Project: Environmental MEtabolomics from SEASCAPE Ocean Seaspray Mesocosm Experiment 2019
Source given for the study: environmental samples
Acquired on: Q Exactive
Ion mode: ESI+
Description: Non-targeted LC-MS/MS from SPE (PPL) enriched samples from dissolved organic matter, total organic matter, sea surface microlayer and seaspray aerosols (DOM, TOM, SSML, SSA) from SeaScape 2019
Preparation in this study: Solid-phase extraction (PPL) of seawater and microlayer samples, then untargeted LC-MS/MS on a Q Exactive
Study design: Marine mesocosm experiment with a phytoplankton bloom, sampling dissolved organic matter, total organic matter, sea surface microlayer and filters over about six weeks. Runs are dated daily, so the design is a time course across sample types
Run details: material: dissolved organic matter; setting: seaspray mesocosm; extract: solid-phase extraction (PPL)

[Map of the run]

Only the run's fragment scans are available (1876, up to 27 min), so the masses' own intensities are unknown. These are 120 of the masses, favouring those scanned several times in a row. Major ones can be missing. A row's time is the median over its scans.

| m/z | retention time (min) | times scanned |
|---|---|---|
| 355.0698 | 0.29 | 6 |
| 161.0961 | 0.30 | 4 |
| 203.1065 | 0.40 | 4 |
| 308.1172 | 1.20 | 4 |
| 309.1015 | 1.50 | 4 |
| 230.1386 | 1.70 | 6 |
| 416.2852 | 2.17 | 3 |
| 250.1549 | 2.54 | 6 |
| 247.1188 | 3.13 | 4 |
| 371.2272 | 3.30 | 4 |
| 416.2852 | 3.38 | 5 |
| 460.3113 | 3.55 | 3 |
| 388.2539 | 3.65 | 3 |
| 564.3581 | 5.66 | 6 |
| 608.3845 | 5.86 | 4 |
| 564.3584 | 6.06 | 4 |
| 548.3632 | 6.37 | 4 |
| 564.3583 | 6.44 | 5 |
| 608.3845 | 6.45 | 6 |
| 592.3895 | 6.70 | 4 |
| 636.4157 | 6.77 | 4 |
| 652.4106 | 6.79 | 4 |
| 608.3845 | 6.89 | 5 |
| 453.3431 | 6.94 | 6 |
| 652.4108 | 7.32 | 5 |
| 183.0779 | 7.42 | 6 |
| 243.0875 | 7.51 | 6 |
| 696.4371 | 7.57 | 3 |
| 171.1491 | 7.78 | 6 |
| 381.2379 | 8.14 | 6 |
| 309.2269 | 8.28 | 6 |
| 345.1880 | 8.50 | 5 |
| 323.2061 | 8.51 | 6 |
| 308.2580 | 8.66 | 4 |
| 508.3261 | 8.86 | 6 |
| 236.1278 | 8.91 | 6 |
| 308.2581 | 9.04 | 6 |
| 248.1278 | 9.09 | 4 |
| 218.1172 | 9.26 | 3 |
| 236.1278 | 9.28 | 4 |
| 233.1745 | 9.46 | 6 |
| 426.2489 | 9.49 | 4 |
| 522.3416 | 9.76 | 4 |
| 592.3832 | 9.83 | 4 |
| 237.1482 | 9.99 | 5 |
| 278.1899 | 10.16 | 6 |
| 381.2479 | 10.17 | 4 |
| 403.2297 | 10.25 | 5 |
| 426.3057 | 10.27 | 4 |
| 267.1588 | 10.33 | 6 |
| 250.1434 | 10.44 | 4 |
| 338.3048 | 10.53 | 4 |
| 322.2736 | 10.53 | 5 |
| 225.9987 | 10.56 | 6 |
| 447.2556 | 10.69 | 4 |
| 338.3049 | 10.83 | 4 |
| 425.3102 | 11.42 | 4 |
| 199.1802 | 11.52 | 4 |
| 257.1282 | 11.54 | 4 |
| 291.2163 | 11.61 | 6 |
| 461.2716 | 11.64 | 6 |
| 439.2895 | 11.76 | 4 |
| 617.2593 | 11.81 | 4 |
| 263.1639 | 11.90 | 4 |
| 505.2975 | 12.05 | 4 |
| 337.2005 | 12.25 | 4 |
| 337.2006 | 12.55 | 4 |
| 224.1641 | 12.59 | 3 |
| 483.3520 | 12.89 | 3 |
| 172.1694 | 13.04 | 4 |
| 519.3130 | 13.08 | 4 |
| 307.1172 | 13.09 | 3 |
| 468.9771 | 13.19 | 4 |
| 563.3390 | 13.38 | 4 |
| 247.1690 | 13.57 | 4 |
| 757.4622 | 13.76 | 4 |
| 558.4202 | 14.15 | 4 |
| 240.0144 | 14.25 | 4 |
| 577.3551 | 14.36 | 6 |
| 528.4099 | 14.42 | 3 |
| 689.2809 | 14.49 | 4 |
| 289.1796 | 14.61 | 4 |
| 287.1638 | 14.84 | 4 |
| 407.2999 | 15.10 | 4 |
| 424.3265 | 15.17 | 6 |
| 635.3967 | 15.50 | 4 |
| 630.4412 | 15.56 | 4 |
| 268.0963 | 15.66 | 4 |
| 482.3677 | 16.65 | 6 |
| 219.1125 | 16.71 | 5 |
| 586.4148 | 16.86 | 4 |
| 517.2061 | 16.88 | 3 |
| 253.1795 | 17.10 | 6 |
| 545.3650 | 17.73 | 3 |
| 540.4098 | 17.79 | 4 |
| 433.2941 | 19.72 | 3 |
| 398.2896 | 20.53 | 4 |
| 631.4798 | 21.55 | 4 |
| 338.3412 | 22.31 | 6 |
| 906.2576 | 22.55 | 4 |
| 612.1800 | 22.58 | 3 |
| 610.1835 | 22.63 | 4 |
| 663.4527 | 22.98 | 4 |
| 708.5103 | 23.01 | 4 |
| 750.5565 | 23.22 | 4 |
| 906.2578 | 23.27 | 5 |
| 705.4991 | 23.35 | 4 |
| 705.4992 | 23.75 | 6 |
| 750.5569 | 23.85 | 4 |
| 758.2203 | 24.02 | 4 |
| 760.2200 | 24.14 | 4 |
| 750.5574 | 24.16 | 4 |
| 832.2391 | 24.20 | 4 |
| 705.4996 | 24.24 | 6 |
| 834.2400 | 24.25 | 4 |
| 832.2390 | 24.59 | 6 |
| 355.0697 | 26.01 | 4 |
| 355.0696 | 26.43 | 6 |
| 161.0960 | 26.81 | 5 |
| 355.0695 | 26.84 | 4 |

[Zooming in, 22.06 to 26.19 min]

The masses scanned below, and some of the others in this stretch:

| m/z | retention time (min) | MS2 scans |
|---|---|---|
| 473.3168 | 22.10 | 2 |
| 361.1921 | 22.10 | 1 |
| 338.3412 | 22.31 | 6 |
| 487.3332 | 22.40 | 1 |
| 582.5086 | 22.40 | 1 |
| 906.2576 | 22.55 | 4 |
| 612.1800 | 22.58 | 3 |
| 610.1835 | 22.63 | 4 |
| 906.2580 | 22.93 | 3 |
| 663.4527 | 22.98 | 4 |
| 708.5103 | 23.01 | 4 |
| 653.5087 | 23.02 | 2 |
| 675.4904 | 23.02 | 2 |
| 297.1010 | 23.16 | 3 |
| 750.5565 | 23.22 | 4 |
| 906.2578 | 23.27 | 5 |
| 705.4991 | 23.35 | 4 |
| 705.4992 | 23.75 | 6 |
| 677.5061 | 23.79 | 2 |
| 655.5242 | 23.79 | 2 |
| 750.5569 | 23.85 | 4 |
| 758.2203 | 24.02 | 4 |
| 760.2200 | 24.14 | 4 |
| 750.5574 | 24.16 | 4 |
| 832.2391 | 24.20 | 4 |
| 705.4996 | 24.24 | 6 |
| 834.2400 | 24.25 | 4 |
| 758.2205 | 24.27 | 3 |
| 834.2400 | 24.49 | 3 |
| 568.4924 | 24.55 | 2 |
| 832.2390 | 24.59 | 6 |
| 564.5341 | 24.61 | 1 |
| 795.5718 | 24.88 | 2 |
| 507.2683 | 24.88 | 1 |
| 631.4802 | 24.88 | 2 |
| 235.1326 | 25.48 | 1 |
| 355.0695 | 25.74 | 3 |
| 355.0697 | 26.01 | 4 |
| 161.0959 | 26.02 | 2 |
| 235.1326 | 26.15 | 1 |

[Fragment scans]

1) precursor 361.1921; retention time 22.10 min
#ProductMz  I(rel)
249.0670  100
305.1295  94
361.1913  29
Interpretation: Likely formula C21H29O3P ([M+H]+, ion C21H30O3P+). Likely class: Benzene and substituted derivatives.
Fragment ions:
- m/z 249.0670 C13H14O3P+
- m/z 305.1295 C17H22O3P+ loss of C4H8
- m/z 361.1913 C21H30O3P+ (precursor)

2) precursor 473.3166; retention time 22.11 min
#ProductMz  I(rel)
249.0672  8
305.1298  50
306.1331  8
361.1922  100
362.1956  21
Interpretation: Likely formula C29H45O3P ([M+H]+, ion C29H46O3P+). Likely class: Benzene and substituted derivatives.
Possible structures for C29H45O3P [M+H]+ (probability):
- CC(C)(C)c1ccc(OP(C)(=O)Oc2ccc(C(C)(C)C)cc2C(C)(C)C)c(C(C)(C)C)c1 (25%)
- bis(2,4-ditert-butylphenyl) methyl phosphite, COP(Oc1ccc(C(C)(C)C)cc1C(C)(C)C)Oc1ccc(C(C)(C)C)cc1C(C)(C)C (14%)
- Cc1cc(C(C)(C)C)c(OP(O)Oc2ccc(C(C)(C)C)cc2C(C)(C)C)c(C(C)(C)C)c1 (11%)
- something else (50%)
Fragment ions:
- m/z 249.0672 C13H14O3P+
- m/z 305.1298 C17H22O3P+
- m/z 361.1922 C21H30O3P+

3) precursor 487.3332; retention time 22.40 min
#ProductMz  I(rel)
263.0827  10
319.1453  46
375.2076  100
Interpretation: Likely formula C30H47O3P ([M+H]+, ion C30H48O3P+). Likely class: Benzene and substituted derivatives.
Possible structures for C30H47O3P [M+H]+ (probability):
- CCP(=O)(Oc1ccc(C(C)(C)C)cc1C(C)(C)C)Oc1ccc(C(C)(C)C)cc1C(C)(C)C (in silico) (8%)
- bis(2,4-ditert-butyl-6-methylphenyl) hydrogen phosphite, Cc1cc(C(C)(C)C)cc(C(C)(C)C)c1OP(O)Oc1c(C)cc(C(C)(C)C)cc1C(C)(C)C (6%)
- bis(2,4-ditert-butylphenyl) ethyl phosphite, CCOP(Oc1ccc(C(C)(C)C)cc1C(C)(C)C)Oc1ccc(C(C)(C)C)cc1C(C)(C)C (4%)
- bis(2,6-ditert-butyl-4-methylphenyl) hydrogen phosphite, Cc1cc(C(C)(C)C)c(OP(O)Oc2c(C(C)(C)C)cc(C)cc2C(C)(C)C)c(C(C)(C)C)c1 (4%)
- something else (78%)
Fragment ions:
- m/z 263.0827 C14H16O3P+
- m/z 319.1453 C18H24O3P+
- m/z 375.2076 C22H32O3P+

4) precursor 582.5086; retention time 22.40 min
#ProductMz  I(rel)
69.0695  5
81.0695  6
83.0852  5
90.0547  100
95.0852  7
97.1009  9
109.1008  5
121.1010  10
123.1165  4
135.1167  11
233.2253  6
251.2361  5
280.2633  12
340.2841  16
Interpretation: Likely formula C35H67NO5 ([M+H]+, ion C35H68NO5+). Likely class: Carboxylic acids and derivatives.
Possible structures for C35H67NO5 [M+H]+ (probability):
- COC(=O)CNC(=O)CC(CCCCCCCCCCCC(C)C)OC(=O)CCCCCCCCCCCC(C)C (in silico) (20%)
- something else (80%)
Fragment ions:
- m/z 69.0695 C5H9+
- m/z 81.0695 C6H9+
- m/z 83.0852 C6H11+
- m/z 90.0547 C3H8NO2+
- m/z 95.0852 C7H11+
- m/z 97.1009 C7H13+
- m/z 109.1008 C8H13+
- m/z 121.1010 C9H13+
- m/z 123.1165 C9H15+
- m/z 135.1167 C10H15+
- m/z 233.2253 C17H29+
- m/z 251.2361 C17H31O+
- m/z 280.2633 C18H34NO+
- m/z 340.2841 C20H38NO3+

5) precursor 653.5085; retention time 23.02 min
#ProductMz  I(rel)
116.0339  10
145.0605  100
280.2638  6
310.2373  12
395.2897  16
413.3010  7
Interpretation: Likely formula C37H68N2O7 ([M+H]+, ion C37H69N2O7+). Likely class: Carboxylic acids and derivatives.
Possible structures for C37H68N2O7 [M+H]+ (probability):
- CC(C)CCCCCCCC=CCCC(=O)OC(CCCCCCCCCCCC(C)C)CC(=O)NCC(=O)NC(CO)C(=O)O (46%)
- CCCCCC=CCCCCCCCC(=O)OC(CCCCCCCC)CCCCCCCC(=O)NCC(=O)NC(CO)C(=O)O (9%)
- something else (45%)
Fragment ions:
- m/z 116.0339 C4H6NO3+
- m/z 145.0605 C5H9N2O3+
- m/z 280.2638 C18H34NO+
- m/z 310.2373 C18H32NO3+
- m/z 395.2897 C22H39N2O4+
- m/z 413.3010 C22H41N2O5+

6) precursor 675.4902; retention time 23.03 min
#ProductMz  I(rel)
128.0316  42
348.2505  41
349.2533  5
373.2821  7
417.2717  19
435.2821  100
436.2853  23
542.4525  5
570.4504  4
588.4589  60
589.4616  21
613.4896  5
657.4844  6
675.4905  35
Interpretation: Appears at about the same time as scan 5, and together they fit one molecule, C37H68N2O7, as [M+H]+ there and [M+Na]+ here. Tentatively CC(C)CCCCCCCC=CCCC(=O)OC(CCCCCCCCCCCC(C)C)CC(=O)NCC(=O)NC(CO)C(=O)O or a related isomer (C37H68N2O7, [M+Na]+). Likely class: Carboxylic acids and derivatives.
Possible structures for C37H68N2O7 [M+Na]+ (probability):
- CC(C)CCCCCCCC=CCCC(=O)OC(CCCCCCCCCCCC(C)C)CC(=O)NCC(=O)NC(CO)C(=O)O (41%)
- CCCCCC=CCCCCCCCC(=O)OC(CCCCCCCC)CCCCCCCC(=O)NCC(=O)NC(CO)C(=O)O (10%)
- CCCCCC=CCCCCCCCC(=O)OC(CCCCCCC)CCCCCCCCC(=O)NCC(=O)NC(CO)C(=O)O (in silico) (4%)
- something else (45%)
Fragment ions:
- m/z 128.0316 C3H7NNaO3+
- m/z 348.2505 C19H35NNaO3+
- m/z 373.2821 C21H38N2NaO2+
- m/z 417.2717 C22H38N2NaO4+
- m/z 435.2821 C22H40N2NaO5+
- m/z 542.4525 C33H61NNaO3+
- m/z 570.4504 C36H60NO4+
- m/z 588.4589 C34H63NNaO5+ loss of C3H5NO2
- m/z 613.4896 C36H66N2NaO4+ loss of CH2O3
- m/z 675.4905 C37H68N2NaO7+ (precursor)

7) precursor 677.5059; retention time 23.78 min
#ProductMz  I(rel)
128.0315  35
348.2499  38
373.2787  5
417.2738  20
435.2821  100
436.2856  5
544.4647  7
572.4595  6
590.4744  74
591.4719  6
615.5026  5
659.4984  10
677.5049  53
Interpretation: Likely formula C37H70N2O7 ([M+Na]+, ion C37H70N2NaO7+). Likely class: Carboxylic acids and derivatives.
Possible structures for C37H70N2O7 [M+Na]+ (probability):
- CC(C)CCCCCCCCCCCC(=O)OC(CCCCCCCCCCCC(C)C)CC(=O)NCC(=O)NC(CO)C(=O)O (48%)
- NAGlySer 15:0/17:0, CCCCCCCCCCCCCCC(=O)OC(CCCCCCCC)CCCCCCCC(=O)NCC(=O)NC(CO)C(=O)O (7%)
- CCCC(C)CCCCCCCCCC(CC(=O)NCC(=O)NC(CO)C(=O)O)OC(=O)CCCCCCCCCCCC(C)C (5%)
- something else (40%)
Fragment ions:
- m/z 128.0315 C3H7NNaO3+
- m/z 348.2499 C19H35NNaO3+
- m/z 435.2821 C22H40N2NaO5+
- m/z 590.4744 C34H65NNaO5+ loss of C3H5NO2
- m/z 591.4719 C35H63N2O5+
- m/z 677.5049 C37H70N2NaO7+ (precursor)

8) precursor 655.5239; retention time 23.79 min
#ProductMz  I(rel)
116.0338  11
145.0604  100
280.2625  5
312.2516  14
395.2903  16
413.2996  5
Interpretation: Comes out with scan 7, and together they fit one molecule, C37H70N2O7, as [M+Na]+ there and [M+H]+ here. The ion is then C37H71N2O7+.
Possible structures for C37H70N2O7 [M+H]+ (probability):
- CC(C)CCCCCCCCCCCC(=O)OC(CCCCCCCCCCCC(C)C)CC(=O)NCC(=O)NC(CO)C(=O)O (49%)
- NAGlySer 15:0/17:0, CCCCCCCCCCCCCCC(=O)OC(CCCCCCCC)CCCCCCCC(=O)NCC(=O)NC(CO)C(=O)O (8%)
- something else (43%)
Fragment ions:
- m/z 116.0338 C4H6NO3+
- m/z 145.0604 C5H9N2O3+
- m/z 280.2625 C18H34NO+
- m/z 395.2903 C22H39N2O4+
- m/z 413.2996 C22H41N2O5+

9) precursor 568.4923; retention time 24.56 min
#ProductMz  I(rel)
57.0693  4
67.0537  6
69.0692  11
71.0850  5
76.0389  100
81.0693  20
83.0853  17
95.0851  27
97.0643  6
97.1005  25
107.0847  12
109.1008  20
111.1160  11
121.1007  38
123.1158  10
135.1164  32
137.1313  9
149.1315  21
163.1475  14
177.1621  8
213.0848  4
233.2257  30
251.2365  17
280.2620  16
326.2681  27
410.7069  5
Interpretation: Likely formula C34H65NO5 ([M+H]+, ion C34H66NO5+). Likely class: Carboxylic acids and derivatives.
Possible structures for C34H65NO5 [M+H]+ (probability):
- CC(C)CCCCCCCCCCCC(=O)OC(CCCCCCCCCCCC(C)C)CC(=O)NCC(=O)O (48%)
- something else (52%)
Fragment ions:
- m/z 57.0693 C4H9+
- m/z 67.0537 C5H7+
- m/z 69.0692 C5H9+
- m/z 71.0850 C5H11+
- m/z 76.0389 C2H6NO2+
- m/z 81.0693 C6H9+
- m/z 83.0853 C6H11+
- m/z 95.0851 C7H11+
- m/z 97.0643 C6H9O+
- m/z 97.1005 C7H13+
- m/z 107.0847 C8H11+
- m/z 109.1008 C8H13+
- m/z 111.1160 C8H15+
- m/z 121.1007 C9H13+
- m/z 123.1158 C9H15+
- m/z 135.1164 C10H15+
- m/z 137.1313 C10H17+
- m/z 149.1315 C11H17+
- m/z 163.1475 C12H19+
- m/z 233.2257 C17H29+
- m/z 251.2365 C17H31O+
- m/z 326.2681 C19H36NO3+

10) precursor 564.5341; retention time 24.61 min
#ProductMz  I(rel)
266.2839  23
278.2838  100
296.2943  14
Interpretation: Likely formula C36H69NO3 ([M+H]+, ion C36H70NO3+). Likely class: Sphingolipids.
Fragment ions:
- m/z 266.2839 C18H36N+
- m/z 278.2838 C19H36N+
- m/z 296.2943 C19H38NO+

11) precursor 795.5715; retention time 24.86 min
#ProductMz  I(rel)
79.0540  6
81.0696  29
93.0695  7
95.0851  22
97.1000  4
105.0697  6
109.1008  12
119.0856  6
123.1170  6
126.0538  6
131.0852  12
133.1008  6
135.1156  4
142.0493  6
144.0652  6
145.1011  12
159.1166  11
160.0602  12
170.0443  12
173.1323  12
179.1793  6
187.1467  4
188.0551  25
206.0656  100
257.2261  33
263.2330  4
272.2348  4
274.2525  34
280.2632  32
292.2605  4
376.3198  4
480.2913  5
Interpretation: Low-mass fragments fit 173.1323 C13H17+, 160.0602 C6H10NO4+, 159.1166 C12H15+, 145.1011 C11H13+, 144.0652 C6H10NO3+, 142.0493 C6H8NO3+, 133.1008 C10H13+, 131.0852 C10H11+, 123.1170 C9H15+, 119.0856 C9H11+, 109.1008 C8H13+, 105.0697 C8H9+, 95.0851 C7H11+, 93.0695 C7H9+, 81.0696 C6H9+, 79.0540 C6H7+. No confident formula. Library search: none.

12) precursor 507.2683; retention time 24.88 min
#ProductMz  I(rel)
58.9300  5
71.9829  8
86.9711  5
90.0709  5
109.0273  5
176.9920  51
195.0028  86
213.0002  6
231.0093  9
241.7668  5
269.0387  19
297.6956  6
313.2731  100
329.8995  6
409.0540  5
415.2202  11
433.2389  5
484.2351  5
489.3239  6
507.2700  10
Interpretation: Probably LPG 16:0, C22H45O9P, as [M+Na]+.
Fragment ions:
- m/z 109.0273 C6H5O2+
- m/z 176.9920 C3H7NaO5P+
- m/z 195.0028 C3H9NaO6P+
- m/z 313.2731 C19H37O3+
- m/z 415.2202 C19H37NaO6P+ loss of C3H8O3
- m/z 507.2700 C22H45NaO9P+ (precursor)

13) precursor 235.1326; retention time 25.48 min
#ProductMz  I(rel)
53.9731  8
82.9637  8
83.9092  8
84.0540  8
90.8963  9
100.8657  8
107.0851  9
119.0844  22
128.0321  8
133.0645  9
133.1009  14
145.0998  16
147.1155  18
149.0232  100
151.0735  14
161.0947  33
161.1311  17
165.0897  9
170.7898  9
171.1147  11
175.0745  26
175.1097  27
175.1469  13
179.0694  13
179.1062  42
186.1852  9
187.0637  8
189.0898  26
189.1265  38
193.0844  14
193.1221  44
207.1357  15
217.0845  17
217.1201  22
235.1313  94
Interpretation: Likely formula C14H18O3 ([M+H]+, ion C14H19O3+). This scan alone may not settle the call.
Fragment ions:
- m/z 107.0851 C8H11+
- m/z 119.0844 C9H11+
- m/z 133.0645 C9H9O+
- m/z 133.1009 C10H13+
- m/z 149.0232 C8H5O3+ loss of C6H14
- m/z 175.0745 C11H11O2+ loss of C3H8O
- m/z 179.0694 C10H11O3+ loss of C4H8
- m/z 179.1062 C11H15O2+ loss of C3H4O
- m/z 189.0898 C12H13O2+ loss of C2H6O
- m/z 189.1265 C13H17O+ loss of CH2O2
- m/z 193.1221 C12H17O2+ loss of C2H2O
- m/z 235.1313 C14H19O3+ (precursor)

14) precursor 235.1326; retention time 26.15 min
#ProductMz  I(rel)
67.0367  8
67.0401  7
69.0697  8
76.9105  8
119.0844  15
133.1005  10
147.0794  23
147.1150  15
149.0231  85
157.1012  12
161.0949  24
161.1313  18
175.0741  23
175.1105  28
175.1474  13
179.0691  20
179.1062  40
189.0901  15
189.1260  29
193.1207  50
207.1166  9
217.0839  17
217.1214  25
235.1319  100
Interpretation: Best ion formula, uncertain: C14H19O3+. The call may need more than this one scan.
Fragment ions:
- m/z 69.0697 C5H9+
- m/z 119.0844 C9H11+
- m/z 133.1005 C10H13+
- m/z 147.0794 C10H11O+ loss of C4H8O2
- m/z 149.0231 C8H5O3+ loss of C6H14
- m/z 157.1012 C12H13+ loss of C2H6O3
- m/z 161.0949 C11H13O+ loss of C3H6O2
- m/z 161.1313 C12H17+ loss of C2H2O3
- m/z 175.0741 C11H11O2+ loss of C3H8O
- m/z 175.1105 C12H15O+ loss of C2H4O2
- m/z 179.0691 C10H11O3+ loss of C4H8
- m/z 179.1062 C11H15O2+ loss of C3H4O
- m/z 189.0901 C12H13O2+ loss of C2H6O
- m/z 217.1214 C14H17O2+ loss of H2O
- m/z 235.1319 C14H19O3+ (precursor)

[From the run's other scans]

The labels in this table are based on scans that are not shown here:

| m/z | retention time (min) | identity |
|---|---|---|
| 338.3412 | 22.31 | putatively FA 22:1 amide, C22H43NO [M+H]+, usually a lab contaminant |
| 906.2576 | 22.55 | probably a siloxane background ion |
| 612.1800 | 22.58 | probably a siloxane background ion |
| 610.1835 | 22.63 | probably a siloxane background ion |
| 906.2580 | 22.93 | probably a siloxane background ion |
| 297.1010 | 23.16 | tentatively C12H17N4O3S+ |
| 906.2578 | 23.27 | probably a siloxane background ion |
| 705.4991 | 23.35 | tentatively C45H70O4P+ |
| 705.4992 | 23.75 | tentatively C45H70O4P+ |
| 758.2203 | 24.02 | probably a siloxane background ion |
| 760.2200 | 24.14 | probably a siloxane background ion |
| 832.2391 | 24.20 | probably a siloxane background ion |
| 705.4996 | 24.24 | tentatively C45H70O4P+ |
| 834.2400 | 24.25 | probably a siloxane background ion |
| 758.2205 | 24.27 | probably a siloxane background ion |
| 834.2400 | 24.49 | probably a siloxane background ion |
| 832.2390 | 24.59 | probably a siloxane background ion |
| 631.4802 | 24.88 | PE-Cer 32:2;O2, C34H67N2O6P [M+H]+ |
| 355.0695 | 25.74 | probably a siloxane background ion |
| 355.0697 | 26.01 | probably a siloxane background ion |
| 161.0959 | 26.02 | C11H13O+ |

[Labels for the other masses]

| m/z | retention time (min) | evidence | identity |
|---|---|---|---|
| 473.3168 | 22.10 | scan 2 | probably C29H45O3P [M+H]+ |
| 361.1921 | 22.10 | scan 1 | probably C21H29O3P [M+H]+ |
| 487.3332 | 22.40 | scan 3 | probably C30H47O3P [M+H]+ |
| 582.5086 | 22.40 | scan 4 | probably C35H67NO5 [M+H]+ |
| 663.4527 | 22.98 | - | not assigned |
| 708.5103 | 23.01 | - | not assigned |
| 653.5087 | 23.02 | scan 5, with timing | probably [M+H]+ of the molecule that gives 675.4904 (C37H68N2O7) |
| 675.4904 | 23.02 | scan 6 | tentatively CC(C)CCCCCCCC=CCCC(=O)OC(CCCCCCCCCCCC(C)C)CC(=O)NCC(=O)NC(CO)C(=O)O or an isomer, C37H68N2O7 [M+Na]+ |
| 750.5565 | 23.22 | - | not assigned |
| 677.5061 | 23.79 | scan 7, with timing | probably [M+Na]+ of the molecule that gives 655.5242 (C37H70N2O7) |
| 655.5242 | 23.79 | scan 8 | probably C37H70N2O7 [M+H]+ |
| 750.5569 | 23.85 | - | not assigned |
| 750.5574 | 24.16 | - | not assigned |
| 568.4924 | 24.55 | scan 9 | probably C34H65NO5 [M+H]+ |
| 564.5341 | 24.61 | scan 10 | probably C36H69NO3 [M+H]+ |
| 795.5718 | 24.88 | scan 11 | not assigned |
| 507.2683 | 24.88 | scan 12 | likely LPG 16:0, C22H45O9P [M+Na]+ |
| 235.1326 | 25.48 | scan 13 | probably C14H18O3 [M+H]+ |
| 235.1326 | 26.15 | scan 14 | tentatively C14H19O3+ |

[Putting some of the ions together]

- At 23.02 min, 2 masses probably come from one molecule, tentatively CC(C)CCCCCCCC=CCCC(=O)OC(CCCCCCCCCCCC(C)C)CC(=O)NCC(=O)NC(CO)C(=O)O or an isomer (C37H68N2O7): 675.4904 [M+Na]+ and 653.5087 [M+H]+.
- At 23.79 min, 2 masses probably come from one molecule, C37H70N2O7: 655.5242 [M+H]+ and 677.5061 [M+Na]+.